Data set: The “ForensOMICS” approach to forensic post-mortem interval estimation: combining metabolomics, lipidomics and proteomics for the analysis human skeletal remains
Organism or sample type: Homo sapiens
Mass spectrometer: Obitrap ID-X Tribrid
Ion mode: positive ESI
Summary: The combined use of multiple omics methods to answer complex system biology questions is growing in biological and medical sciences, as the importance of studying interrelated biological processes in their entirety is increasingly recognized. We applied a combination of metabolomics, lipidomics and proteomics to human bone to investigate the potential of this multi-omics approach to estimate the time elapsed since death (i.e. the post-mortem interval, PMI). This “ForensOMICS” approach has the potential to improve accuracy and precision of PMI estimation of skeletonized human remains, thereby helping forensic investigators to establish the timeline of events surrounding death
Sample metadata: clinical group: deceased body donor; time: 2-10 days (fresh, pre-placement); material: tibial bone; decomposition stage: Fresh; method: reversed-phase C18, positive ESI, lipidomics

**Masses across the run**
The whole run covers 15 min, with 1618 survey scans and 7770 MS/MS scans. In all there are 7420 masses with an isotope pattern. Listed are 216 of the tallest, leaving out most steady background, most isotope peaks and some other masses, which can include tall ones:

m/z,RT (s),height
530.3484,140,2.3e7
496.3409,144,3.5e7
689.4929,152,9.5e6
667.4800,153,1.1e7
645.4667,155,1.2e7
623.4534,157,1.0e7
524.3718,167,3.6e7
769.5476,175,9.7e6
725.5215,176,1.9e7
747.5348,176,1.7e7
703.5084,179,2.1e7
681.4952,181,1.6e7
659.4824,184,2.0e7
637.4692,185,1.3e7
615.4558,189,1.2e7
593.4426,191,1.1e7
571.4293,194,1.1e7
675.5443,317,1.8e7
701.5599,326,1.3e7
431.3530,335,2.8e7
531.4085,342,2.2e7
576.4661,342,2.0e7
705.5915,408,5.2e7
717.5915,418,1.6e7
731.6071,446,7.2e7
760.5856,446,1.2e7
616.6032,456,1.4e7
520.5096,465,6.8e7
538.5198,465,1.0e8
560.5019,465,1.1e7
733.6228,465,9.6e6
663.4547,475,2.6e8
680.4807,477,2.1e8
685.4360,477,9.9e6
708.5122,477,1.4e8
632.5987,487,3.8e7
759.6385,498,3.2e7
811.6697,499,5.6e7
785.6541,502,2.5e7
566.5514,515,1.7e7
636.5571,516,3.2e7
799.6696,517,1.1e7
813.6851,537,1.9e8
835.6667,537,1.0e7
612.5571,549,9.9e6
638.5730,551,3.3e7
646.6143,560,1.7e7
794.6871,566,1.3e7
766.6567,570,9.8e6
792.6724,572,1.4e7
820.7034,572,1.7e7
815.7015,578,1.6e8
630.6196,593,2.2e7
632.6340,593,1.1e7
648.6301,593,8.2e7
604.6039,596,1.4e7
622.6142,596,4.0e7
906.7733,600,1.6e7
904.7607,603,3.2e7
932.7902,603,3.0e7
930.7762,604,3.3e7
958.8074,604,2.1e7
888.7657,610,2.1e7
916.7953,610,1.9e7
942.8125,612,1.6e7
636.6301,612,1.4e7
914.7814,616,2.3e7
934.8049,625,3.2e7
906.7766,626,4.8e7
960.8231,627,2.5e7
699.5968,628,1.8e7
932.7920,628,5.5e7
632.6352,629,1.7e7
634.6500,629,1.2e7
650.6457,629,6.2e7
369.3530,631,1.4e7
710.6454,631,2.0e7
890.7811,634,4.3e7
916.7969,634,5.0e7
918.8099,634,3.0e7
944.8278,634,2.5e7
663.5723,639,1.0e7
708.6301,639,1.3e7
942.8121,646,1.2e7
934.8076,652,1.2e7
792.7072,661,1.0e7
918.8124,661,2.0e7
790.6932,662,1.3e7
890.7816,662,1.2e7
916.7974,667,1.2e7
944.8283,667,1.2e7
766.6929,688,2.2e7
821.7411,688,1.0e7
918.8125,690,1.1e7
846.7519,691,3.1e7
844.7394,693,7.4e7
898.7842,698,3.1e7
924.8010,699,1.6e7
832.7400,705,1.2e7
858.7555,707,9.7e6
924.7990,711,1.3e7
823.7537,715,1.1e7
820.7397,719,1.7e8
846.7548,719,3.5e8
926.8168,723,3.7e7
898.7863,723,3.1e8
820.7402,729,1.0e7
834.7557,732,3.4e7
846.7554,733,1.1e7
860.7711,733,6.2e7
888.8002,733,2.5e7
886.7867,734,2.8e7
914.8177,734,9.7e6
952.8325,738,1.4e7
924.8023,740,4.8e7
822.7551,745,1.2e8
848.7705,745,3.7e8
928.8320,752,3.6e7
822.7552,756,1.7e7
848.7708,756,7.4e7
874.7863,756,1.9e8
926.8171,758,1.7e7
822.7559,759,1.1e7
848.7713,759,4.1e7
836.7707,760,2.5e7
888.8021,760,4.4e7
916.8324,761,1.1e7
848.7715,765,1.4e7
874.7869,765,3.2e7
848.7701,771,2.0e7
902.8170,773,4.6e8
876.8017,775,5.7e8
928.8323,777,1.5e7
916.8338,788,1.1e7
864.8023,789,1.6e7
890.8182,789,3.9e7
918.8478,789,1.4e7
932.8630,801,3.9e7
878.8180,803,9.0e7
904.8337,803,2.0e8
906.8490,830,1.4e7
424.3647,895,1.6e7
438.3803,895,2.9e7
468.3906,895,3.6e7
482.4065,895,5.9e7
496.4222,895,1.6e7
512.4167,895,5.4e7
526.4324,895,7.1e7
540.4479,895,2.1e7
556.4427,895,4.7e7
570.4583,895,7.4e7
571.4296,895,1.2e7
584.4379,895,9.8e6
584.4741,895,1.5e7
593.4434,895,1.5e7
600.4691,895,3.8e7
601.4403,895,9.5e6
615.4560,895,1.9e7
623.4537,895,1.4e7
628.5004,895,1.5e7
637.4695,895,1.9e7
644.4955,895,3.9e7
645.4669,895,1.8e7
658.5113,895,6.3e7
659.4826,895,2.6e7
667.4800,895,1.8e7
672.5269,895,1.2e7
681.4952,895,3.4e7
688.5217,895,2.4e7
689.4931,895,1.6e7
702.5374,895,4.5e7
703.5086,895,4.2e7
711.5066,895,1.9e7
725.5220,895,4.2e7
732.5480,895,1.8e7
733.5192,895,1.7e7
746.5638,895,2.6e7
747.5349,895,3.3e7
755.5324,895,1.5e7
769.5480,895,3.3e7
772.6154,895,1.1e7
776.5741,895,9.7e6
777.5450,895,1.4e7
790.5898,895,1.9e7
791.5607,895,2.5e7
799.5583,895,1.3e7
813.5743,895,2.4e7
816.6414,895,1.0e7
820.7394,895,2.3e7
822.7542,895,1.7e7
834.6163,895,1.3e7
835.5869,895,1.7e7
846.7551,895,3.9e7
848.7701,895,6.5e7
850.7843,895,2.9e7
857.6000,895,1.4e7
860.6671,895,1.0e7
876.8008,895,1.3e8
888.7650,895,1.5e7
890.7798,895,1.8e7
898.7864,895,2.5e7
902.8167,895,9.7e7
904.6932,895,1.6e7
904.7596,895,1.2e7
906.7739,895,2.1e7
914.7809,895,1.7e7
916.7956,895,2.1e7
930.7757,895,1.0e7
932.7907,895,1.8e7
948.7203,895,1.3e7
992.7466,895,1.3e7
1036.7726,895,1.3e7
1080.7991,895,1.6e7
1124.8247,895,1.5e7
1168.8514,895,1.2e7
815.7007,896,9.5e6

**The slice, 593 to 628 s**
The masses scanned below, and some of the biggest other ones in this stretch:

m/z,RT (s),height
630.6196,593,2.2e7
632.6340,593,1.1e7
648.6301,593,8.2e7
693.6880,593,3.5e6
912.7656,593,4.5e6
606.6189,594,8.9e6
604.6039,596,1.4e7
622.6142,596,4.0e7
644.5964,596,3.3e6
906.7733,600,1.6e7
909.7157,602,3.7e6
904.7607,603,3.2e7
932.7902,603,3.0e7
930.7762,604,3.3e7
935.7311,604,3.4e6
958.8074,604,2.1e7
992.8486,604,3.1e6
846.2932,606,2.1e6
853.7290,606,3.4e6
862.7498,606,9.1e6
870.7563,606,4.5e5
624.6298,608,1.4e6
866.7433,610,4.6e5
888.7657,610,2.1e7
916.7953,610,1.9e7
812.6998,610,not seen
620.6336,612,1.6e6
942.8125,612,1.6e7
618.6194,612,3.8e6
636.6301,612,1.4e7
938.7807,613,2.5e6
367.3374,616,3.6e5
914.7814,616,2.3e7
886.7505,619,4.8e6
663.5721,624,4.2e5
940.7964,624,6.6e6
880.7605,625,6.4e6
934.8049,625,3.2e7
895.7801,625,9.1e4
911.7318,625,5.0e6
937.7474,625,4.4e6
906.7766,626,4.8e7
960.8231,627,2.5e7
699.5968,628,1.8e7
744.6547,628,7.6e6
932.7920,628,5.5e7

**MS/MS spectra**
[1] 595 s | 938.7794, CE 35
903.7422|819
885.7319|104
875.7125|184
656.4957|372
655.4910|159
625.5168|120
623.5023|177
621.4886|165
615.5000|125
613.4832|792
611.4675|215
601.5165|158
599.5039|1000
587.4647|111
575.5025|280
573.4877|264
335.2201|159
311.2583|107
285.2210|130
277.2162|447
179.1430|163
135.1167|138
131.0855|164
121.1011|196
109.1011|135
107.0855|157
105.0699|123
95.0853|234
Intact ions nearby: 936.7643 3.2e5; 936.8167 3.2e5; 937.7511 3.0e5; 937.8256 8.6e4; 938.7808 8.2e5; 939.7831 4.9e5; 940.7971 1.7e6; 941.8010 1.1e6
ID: Mass differences fit H2O + NH3 to 903.7422. By mass alone: 135.1167 C10H15+, 131.0855 C10H11+, 121.1011 C9H13+, 109.1011 C8H13+, 107.0855 C8H11+, 105.0699 C8H9+, 95.0853 C7H11+.

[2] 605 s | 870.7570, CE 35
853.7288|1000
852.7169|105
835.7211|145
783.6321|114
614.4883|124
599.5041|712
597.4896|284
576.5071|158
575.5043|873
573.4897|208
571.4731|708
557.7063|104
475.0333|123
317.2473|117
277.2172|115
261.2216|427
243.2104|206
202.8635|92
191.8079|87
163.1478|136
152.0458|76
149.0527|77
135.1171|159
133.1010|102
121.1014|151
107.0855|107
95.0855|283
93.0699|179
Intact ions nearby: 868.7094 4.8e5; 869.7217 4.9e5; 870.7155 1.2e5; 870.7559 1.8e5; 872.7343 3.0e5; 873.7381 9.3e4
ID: [M+NH4]+ of TG 52:5, C55H96O6 (rule-based lipid annotation). Only the total of carbons and double bonds is known.
Annotated peaks:
  m/z 93.0699 C7H9+
  m/z 95.0855 C7H11+
  m/z 107.0855 C8H11+
  m/z 121.1014 C9H13+
  m/z 135.1171 C10H15+
  m/z 163.1478 C12H19+
  m/z 243.2104 C18H27+
  m/z 261.2216 C18H29O+
  m/z 277.2172 C18H29O2+
  m/z 317.2473 C21H33O2+
  m/z 571.4731 C37H63O4+
  m/z 573.4897 C37H65O4+
  m/z 575.5043 C37H67O4+
  m/z 597.4896 C39H65O4+
  m/z 599.5041 C39H67O4+
  m/z 614.4883 C39H66O5+•
  m/z 852.7169 C55H96O6+•
  m/z 853.7288 C55H97O6+ (loss of NH3)

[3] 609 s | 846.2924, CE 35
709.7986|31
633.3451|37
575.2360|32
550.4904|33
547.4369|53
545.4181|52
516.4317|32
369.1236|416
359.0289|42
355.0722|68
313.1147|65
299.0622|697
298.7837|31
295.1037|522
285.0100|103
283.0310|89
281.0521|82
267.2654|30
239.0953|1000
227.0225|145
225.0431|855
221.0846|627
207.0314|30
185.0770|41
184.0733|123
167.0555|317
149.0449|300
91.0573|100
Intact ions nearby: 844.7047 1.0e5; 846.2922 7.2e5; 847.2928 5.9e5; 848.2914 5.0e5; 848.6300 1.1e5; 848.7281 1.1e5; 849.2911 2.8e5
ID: Reads as siloxane background ion. Confidence 0.95.

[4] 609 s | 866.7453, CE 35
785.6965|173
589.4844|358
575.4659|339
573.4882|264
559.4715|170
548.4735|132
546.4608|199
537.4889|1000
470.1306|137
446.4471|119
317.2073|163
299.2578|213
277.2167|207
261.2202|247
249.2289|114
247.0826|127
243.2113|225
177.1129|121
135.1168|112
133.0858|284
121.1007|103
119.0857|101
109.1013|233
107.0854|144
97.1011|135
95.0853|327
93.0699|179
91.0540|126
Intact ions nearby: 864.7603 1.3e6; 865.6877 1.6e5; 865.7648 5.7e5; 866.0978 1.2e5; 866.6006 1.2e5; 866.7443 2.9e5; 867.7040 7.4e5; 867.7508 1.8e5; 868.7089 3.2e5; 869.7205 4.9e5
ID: Ion formula probably C52H100NO8+.
Annotated peaks:
  m/z 91.0540 C7H7+
  m/z 93.0699 C7H9+
  m/z 95.0853 C7H11+
  m/z 97.1011 C7H13+
  m/z 107.0854 C8H11+
  m/z 109.1013 C8H13+
  m/z 119.0857 C9H11+
  m/z 121.1007 C9H13+
  m/z 135.1168 C10H15+
  m/z 243.2113 C18H27+
  m/z 277.2167 C18H29O2+
  m/z 299.2578 C18H35O3+
  m/z 537.4889 C34H65O4+

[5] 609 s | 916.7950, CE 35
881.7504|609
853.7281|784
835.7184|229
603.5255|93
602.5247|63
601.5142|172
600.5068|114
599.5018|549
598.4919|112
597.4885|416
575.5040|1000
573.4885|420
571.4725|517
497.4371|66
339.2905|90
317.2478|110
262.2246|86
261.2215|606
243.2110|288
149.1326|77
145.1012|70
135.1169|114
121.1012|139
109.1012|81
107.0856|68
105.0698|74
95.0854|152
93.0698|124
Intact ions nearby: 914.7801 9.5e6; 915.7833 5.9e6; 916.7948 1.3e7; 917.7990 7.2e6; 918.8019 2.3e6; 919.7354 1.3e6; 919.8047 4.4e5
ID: C57H106NO7+; most likely C57H102O7 as [M+NH4]+. No structure assigned. Confidence 0.87. Likely class: Glycerolipids.
Annotated peaks:
  m/z 93.0698 C7H9+
  m/z 95.0854 C7H11+
  m/z 105.0698 C8H9+
  m/z 107.0856 C8H11+
  m/z 109.1012 C8H13+
  m/z 121.1012 C9H13+
  m/z 135.1169 C10H15+
  m/z 145.1012 C11H13+
  m/z 149.1326 C11H17+
  m/z 243.2110 C18H27+
  m/z 261.2215 C18H29O+
  m/z 317.2478 C21H33O2+
  m/z 339.2905 C21H39O3+
  m/z 497.4371 C34H57O2+
  m/z 571.4725 C37H63O4+
  m/z 573.4885 C37H65O4+
  m/z 575.5040 C37H67O4+
  m/z 599.5018 C39H67O4+
  m/z 835.7184 C55H95O5+
  m/z 853.7281 C55H97O6+

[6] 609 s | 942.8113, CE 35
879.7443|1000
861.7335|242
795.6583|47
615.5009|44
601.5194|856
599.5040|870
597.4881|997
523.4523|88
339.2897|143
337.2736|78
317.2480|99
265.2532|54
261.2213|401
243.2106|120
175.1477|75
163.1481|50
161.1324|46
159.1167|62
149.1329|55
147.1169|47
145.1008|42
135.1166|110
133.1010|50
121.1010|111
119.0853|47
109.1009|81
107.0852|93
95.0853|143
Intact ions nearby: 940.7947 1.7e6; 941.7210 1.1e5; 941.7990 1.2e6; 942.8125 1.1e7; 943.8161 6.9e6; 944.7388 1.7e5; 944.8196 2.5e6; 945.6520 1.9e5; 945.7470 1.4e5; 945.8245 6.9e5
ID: C59H108NO7+; most likely C59H104O7 as [M+NH4]+. No structure assigned. Confidence 0.82.
Annotated peaks:
  m/z 95.0853 C7H11+
  m/z 107.0852 C8H11+
  m/z 109.1009 C8H13+
  m/z 119.0853 C9H11+
  m/z 121.1010 C9H13+
  m/z 135.1166 C10H15+
  m/z 145.1008 C11H13+
  m/z 147.1169 C11H15+
  m/z 149.1329 C11H17+
  m/z 159.1167 C12H15+
  m/z 161.1324 C12H17+
  m/z 163.1481 C12H19+
  m/z 175.1477 C13H19+
  m/z 243.2106 C18H27+
  m/z 261.2213 C18H29O+
  m/z 265.2532 C18H33O+
  m/z 317.2480 C21H33O2+
  m/z 337.2736 C21H37O3+
  m/z 339.2897 C21H39O3+
  m/z 523.4523 C36H59O2+
  m/z 597.4881 C39H65O4+
  m/z 599.5040 C39H67O4+
  m/z 601.5194 C39H69O4+
  m/z 861.7335 C57H97O5+
  m/z 879.7443 C57H99O6+

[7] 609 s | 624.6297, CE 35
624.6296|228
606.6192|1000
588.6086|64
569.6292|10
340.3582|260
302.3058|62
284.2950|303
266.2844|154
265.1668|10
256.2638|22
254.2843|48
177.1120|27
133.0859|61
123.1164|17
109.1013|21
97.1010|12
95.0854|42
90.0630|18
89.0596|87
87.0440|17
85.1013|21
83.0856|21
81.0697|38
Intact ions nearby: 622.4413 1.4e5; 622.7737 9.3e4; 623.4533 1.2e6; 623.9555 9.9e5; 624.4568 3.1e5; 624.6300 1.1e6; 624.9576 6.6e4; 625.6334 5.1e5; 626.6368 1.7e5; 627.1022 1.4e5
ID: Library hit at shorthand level: Cer 40:0;O2 | C40H81NO3 | [M+H]+. Class: ceramide.
Annotated peaks:
  m/z 95.0854 C7H11+
  m/z 97.1010 C7H13+
  m/z 109.1013 C8H13+
  m/z 123.1164 C9H15+
  m/z 254.2843 C17H36N+
  m/z 266.2844 C18H36N+
  m/z 284.2950 C18H38NO+
  m/z 302.3058 C18H40NO2+
  m/z 340.3582 C22H46NO+
  m/z 588.6086 C40H78NO+ (loss of 2 H2O)
  m/z 606.6192 C40H80NO2+ (loss of H2O)
  m/z 624.6296 C40H82NO3+ (precursor)

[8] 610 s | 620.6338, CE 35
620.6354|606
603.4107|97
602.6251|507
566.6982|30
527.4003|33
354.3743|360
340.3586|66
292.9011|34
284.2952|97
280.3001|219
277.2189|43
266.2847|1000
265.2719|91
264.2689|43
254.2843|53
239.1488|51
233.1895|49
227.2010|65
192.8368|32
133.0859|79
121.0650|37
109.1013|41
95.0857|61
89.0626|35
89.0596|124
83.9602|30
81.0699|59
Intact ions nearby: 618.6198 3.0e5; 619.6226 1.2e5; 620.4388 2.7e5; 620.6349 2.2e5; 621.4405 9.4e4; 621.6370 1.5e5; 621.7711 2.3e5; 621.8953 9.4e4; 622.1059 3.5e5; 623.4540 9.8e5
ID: Ion formula C41H82NO2+; adduct and structure open. Confidence 0.98. Likely class: Sphingolipids.
Annotated peaks:
  m/z 81.0699 C6H9+
  m/z 95.0857 C7H11+
  m/z 109.1013 C8H13+
  m/z 227.2010 C14H27O2+
  m/z 233.1895 C16H25O+
  m/z 254.2843 C17H36N+
  m/z 264.2689 C18H34N+
  m/z 266.2847 C18H36N+
  m/z 280.3001 C19H38N+
  m/z 284.2952 C18H38NO+
  m/z 340.3586 C22H46NO+
  m/z 354.3743 C23H48NO+
  m/z 602.6251 C41H80NO+ (loss of H2O)
  m/z 620.6354 C41H82NO2+ (precursor)

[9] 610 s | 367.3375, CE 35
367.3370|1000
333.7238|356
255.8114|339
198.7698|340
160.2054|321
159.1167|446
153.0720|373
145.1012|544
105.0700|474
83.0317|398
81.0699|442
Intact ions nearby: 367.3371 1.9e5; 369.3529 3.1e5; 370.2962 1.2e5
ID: Ion formula probably C27H43+. This scan alone may not settle the call.

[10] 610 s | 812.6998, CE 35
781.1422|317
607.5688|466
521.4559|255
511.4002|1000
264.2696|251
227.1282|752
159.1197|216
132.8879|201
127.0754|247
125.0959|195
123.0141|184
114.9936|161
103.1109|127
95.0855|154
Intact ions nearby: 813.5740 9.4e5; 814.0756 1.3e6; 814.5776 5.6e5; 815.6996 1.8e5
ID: Tentatively the lipid HexCer 42:0;O3 (C48H95NO9, [M+H-H2O]+). Confidence 0.66.
Annotated peaks:
  m/z 95.0855 C7H11+
  m/z 103.1109 C6H15O+
  m/z 125.0959 C8H13O+
  m/z 127.0754 C7H11O2+
  m/z 227.1282 C12H19O4+
  m/z 264.2696 C18H34N+
  m/z 511.4002 C30H55O6+
  m/z 521.4559 C33H61O4+

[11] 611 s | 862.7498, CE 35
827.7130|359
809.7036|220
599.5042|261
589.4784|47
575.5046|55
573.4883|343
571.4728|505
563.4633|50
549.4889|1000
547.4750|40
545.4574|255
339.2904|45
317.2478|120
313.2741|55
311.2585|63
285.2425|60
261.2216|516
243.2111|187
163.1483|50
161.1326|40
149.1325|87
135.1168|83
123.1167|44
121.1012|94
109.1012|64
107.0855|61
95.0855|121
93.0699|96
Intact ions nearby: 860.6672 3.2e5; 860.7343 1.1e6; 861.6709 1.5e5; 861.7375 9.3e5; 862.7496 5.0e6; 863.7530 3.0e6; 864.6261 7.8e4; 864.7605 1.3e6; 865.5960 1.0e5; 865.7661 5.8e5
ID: C53H100NO7+; most likely C53H96O7 as [M+NH4]+. No structure assigned. Confidence 0.97. Likely class: Glycerolipids.
Annotated peaks:
  m/z 93.0699 C7H9+
  m/z 95.0855 C7H11+
  m/z 107.0855 C8H11+
  m/z 109.1012 C8H13+
  m/z 121.1012 C9H13+
  m/z 123.1167 C9H15+
  m/z 135.1168 C10H15+
  m/z 149.1325 C11H17+
  m/z 161.1326 C12H17+
  m/z 163.1483 C12H19+
  m/z 243.2111 C18H27+
  m/z 261.2216 C18H29O+
  m/z 285.2425 C17H33O3+
  m/z 311.2585 C19H35O3+
  m/z 313.2741 C19H37O3+
  m/z 317.2478 C21H33O2+
  m/z 339.2904 C21H39O3+
  m/z 545.4574 C35H61O4+
  m/z 549.4889 C35H65O4+
  m/z 573.4883 C37H65O4+
  m/z 575.5046 C37H67O4+
  m/z 809.7036 C53H93O5+ (loss of 2 H2O + NH3)
  m/z 827.7130 C53H95O6+ (loss of H2O + NH3)

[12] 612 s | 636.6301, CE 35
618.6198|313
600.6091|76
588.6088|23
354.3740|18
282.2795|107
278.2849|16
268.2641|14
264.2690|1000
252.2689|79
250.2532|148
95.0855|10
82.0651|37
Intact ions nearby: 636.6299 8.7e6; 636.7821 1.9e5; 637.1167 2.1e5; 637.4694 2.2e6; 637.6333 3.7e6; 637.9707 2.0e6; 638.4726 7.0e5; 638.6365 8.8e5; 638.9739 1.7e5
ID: Fragments are those of a ceramide. Mass fits Cer 18:1;O2/23:0, C41H81NO3, as [M+H]+. Double-bond positions are not determined.
Annotated peaks:
  m/z 250.2532 C17H32N+
  m/z 252.2689 C17H34N+
  m/z 264.2690 C18H34N+
  m/z 282.2795 C18H36NO+
  m/z 600.6091 C41H78NO+ (loss of 2 H2O)
  m/z 618.6198 C41H80NO2+ (loss of H2O)

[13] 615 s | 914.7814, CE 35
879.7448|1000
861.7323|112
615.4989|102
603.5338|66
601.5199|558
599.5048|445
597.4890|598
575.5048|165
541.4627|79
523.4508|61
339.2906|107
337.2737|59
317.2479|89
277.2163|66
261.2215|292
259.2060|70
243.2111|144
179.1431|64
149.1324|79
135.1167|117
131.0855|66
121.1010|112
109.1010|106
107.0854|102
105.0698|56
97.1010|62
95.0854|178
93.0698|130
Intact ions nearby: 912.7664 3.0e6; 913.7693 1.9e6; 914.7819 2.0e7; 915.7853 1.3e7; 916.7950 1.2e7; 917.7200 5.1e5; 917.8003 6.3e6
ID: C57H104NO7+; most likely C57H100O7 as [M+NH4]+. No structure assigned. Confidence 0.96. Likely class: Glycerolipids.
Annotated peaks:
  m/z 93.0698 C7H9+
  m/z 95.0854 C7H11+
  m/z 97.1010 C7H13+
  m/z 105.0698 C8H9+
  m/z 107.0854 C8H11+
  m/z 109.1010 C8H13+
  m/z 121.1010 C9H13+
  m/z 131.0855 C10H11+
  m/z 135.1167 C10H15+
  m/z 149.1324 C11H17+
  m/z 179.1431 C12H19O+
  m/z 243.2111 C18H27+
  m/z 259.2060 C18H27O+
  m/z 261.2215 C18H29O+
  m/z 277.2163 C18H29O2+
  m/z 317.2479 C21H33O2+
  m/z 337.2737 C21H37O3+
  m/z 339.2906 C21H39O3+
  m/z 523.4508 C36H59O2+
  m/z 541.4627 C36H61O3+
  m/z 575.5048 C37H67O4+
  m/z 597.4890 C39H65O4+
  m/z 599.5048 C39H67O4+
  m/z 601.5199 C39H69O4+
  m/z 603.5338 C39H71O4+
  m/z 615.4989 C39H67O5+
  m/z 861.7323 C57H97O5+ (loss of 2 H2O + NH3)
  m/z 879.7448 C57H99O6+ (loss of H2O + NH3)

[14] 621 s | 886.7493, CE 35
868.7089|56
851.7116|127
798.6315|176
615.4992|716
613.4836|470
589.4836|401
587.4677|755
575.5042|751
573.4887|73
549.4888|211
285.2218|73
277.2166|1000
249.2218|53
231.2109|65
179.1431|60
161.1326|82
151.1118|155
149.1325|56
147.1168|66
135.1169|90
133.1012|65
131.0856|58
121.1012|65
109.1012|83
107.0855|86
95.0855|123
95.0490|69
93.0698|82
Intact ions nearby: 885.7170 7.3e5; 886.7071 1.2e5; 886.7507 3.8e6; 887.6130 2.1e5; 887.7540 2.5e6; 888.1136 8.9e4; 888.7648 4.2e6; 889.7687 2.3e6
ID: Ion formula probably C55H100NO7+.
Annotated peaks:
  m/z 93.0698 C7H9+
  m/z 95.0490 C6H7O+
  m/z 95.0855 C7H11+
  m/z 107.0855 C8H11+
  m/z 109.1012 C8H13+
  m/z 121.1012 C9H13+
  m/z 131.0856 C10H11+
  m/z 135.1169 C10H15+
  m/z 147.1168 C11H15+
  m/z 149.1325 C11H17+
  m/z 151.1118 C10H15O+
  m/z 161.1326 C12H17+
  m/z 179.1431 C12H19O+
  m/z 231.2109 C17H27+
  m/z 249.2218 C17H29O+
  m/z 277.2166 C18H29O2+
  m/z 285.2218 C20H29O+
  m/z 549.4888 C35H65O4+
  m/z 573.4887 C37H65O4+
  m/z 575.5042 C37H67O4+
  m/z 587.4677 C37H63O5+
  m/z 589.4836 C37H65O5+
  m/z 613.4836 C39H65O5+
  m/z 615.4992 C39H67O5+
  m/z 851.7116 C55H95O6+ (loss of H2O + NH3)

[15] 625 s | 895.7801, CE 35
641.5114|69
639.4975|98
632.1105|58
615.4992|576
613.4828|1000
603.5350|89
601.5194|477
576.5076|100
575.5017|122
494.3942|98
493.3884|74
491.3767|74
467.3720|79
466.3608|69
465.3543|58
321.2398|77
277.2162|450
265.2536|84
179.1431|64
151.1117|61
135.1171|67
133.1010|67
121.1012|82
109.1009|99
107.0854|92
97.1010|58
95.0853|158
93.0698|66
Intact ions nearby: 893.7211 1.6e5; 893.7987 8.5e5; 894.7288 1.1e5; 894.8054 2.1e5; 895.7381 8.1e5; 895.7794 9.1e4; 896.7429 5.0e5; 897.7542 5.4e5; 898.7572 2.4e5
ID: By mass alone: 151.1117 C10H15O+, 135.1171 C10H15+, 121.1012 C9H13+, 109.1009 C8H13+, 107.0854 C8H11+, 97.1010 C7H13+, 95.0853 C7H11+, 93.0698 C7H9+. The spectrum may be mixed.

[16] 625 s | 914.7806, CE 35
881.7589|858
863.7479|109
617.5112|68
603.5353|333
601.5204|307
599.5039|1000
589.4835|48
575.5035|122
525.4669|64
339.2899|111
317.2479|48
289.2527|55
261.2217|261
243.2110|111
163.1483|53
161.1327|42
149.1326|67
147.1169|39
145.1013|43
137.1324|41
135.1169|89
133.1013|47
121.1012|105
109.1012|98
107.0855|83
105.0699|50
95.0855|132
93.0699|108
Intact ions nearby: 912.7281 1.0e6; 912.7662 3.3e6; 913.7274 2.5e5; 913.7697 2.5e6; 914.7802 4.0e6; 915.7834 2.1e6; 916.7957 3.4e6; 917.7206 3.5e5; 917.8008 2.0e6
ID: Ion formula probably C57H104NO7+.
Annotated peaks:
  m/z 93.0699 C7H9+
  m/z 95.0855 C7H11+
  m/z 105.0699 C8H9+
  m/z 107.0855 C8H11+
  m/z 109.1012 C8H13+
  m/z 121.1012 C9H13+
  m/z 135.1169 C10H15+
  m/z 137.1324 C10H17+
  m/z 145.1013 C11H13+
  m/z 149.1326 C11H17+
  m/z 161.1327 C12H17+
  m/z 163.1483 C12H19+
  m/z 243.2110 C18H27+
  m/z 261.2217 C18H29O+
  m/z 289.2527 C20H33O+
  m/z 317.2479 C21H33O2+
  m/z 339.2899 C21H39O3+
  m/z 525.4669 C36H61O2+
  m/z 575.5035 C37H67O4+
  m/z 589.4835 C37H65O5+
  m/z 599.5039 C39H67O4+
  m/z 601.5204 C39H69O4+
  m/z 603.5353 C39H71O4+

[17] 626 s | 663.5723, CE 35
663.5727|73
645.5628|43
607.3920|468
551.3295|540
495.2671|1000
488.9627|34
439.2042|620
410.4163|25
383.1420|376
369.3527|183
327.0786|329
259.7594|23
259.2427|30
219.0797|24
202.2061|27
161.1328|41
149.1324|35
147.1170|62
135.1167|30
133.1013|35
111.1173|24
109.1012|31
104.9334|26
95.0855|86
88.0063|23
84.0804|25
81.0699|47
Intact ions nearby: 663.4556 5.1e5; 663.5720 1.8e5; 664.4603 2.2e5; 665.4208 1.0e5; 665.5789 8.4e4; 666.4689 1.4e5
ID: Ion formula C45H75O3+; adduct and structure open. This scan alone may not settle the call. Some main peaks are unassigned, so the spectrum may be mixed. The spectrum may be mixed.

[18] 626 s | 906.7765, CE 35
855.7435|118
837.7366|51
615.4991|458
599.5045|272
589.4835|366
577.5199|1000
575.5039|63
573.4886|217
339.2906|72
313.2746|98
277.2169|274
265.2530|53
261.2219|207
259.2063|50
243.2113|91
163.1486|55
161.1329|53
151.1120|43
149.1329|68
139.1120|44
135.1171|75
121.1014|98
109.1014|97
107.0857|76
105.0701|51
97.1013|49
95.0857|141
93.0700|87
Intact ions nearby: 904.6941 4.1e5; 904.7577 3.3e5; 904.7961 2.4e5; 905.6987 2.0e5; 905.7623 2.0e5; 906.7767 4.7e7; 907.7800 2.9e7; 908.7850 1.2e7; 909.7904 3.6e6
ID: C55H100O8, [M+NH4]+: TG 52:3;O2 or an isomer (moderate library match). Class: triacylglycerol.
Annotated peaks:
  m/z 107.0857 C8H11+
  m/z 109.1014 C8H13+
  m/z 121.1014 C9H13+
  m/z 135.1171 C10H15+
  m/z 139.1120 C9H15O+
  m/z 149.1329 C11H17+
  m/z 243.2113 C18H27+
  m/z 261.2219 C18H29O+
  m/z 265.2530 C18H33O+
  m/z 277.2169 C18H29O2+
  m/z 313.2746 C19H37O3+
  m/z 339.2906 C21H39O3+
  m/z 573.4886 C37H65O4+
  m/z 577.5199 C37H69O4+
  m/z 589.4835 C37H65O5+

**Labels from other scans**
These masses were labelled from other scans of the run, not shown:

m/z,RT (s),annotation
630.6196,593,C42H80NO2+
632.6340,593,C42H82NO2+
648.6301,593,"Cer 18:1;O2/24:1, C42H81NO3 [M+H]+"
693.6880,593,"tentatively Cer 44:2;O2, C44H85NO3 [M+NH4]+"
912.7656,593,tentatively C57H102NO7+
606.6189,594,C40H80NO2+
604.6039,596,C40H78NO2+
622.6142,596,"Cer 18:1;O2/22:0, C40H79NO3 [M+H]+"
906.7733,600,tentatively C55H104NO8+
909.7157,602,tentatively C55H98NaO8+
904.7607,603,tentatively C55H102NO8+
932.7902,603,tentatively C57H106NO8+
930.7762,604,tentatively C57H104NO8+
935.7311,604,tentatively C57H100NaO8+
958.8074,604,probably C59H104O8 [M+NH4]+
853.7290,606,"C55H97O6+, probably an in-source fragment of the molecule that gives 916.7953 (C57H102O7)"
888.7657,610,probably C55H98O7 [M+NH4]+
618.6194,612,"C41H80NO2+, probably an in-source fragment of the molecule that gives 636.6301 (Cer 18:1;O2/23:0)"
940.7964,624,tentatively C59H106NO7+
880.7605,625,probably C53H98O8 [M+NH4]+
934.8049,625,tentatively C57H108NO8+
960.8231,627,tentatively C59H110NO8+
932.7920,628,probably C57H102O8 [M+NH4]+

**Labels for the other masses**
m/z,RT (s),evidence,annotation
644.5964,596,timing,probably [M+Na]+ of the molecule that gives 622.6142 (Cer 18:1;O2/22:0)
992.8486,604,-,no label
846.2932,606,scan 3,probably a siloxane background ion
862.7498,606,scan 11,probably C53H96O7 [M+NH4]+
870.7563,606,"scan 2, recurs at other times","TG 52:5, C55H96O6 [M+NH4]+ (perhaps background, or a peak's tail)"
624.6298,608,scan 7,"putatively Cer 40:0;O2, C40H81NO3 [M+H]+"
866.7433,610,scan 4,tentatively C52H100NO8+
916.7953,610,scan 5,probably C57H102O7 [M+NH4]+
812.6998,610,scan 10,"tentatively HexCer 42:0;O3, C48H95NO9 [M+H-H2O]+ (not in the survey scan, so doubtful)"
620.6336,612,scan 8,C41H82NO2+
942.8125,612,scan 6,probably C59H104O7 [M+NH4]+
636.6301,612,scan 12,"Cer 18:1;O2/23:0, C41H81NO3 [M+H]+"
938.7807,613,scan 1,no label
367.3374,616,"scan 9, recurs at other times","tentatively C27H43+ (perhaps background, or a peak's tail)"
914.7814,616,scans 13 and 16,probably C57H100O7 [M+NH4]+
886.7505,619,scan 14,tentatively C55H100NO7+
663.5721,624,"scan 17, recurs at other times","probably C45H75O3+ (the spectrum may be mixed) (perhaps background, or a peak's tail)"
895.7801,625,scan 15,no label
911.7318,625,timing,probably [M+Na]+ of the molecule that gives 906.7766 (tentatively TG 52:3;O2 or an isomer)
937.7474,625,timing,probably [M+Na]+ of the molecule that gives 932.7920 (C57H102O8)
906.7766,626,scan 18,"tentatively TG 52:3;O2 or an isomer, C55H100O8 [M+NH4]+"
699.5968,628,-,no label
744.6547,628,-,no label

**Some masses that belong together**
- At 596 s, 2 masses probably come from one molecule, Cer 18:1;O2/22:0 (C40H79NO3): 622.6142 [M+H]+ and 644.5964 [M+Na]+.
- At 610 s, 2 masses probably come from one molecule, C57H102O7: 916.7953 [M+NH4]+ and 853.7290 fragment.
- At 612 s, 2 masses probably come from one molecule, Cer 18:1;O2/23:0 (C41H81NO3): 636.6301 [M+H]+ and 618.6194 fragment.
- At 626 s, 2 masses probably come from one molecule, tentatively TG 52:3;O2 or an isomer (C55H100O8): 906.7766 [M+NH4]+ and 911.7318 [M+Na]+.
- At 628 s, 2 masses probably come from one molecule, C57H102O8: 932.7920 [M+NH4]+ and 937.7474 [M+Na]+.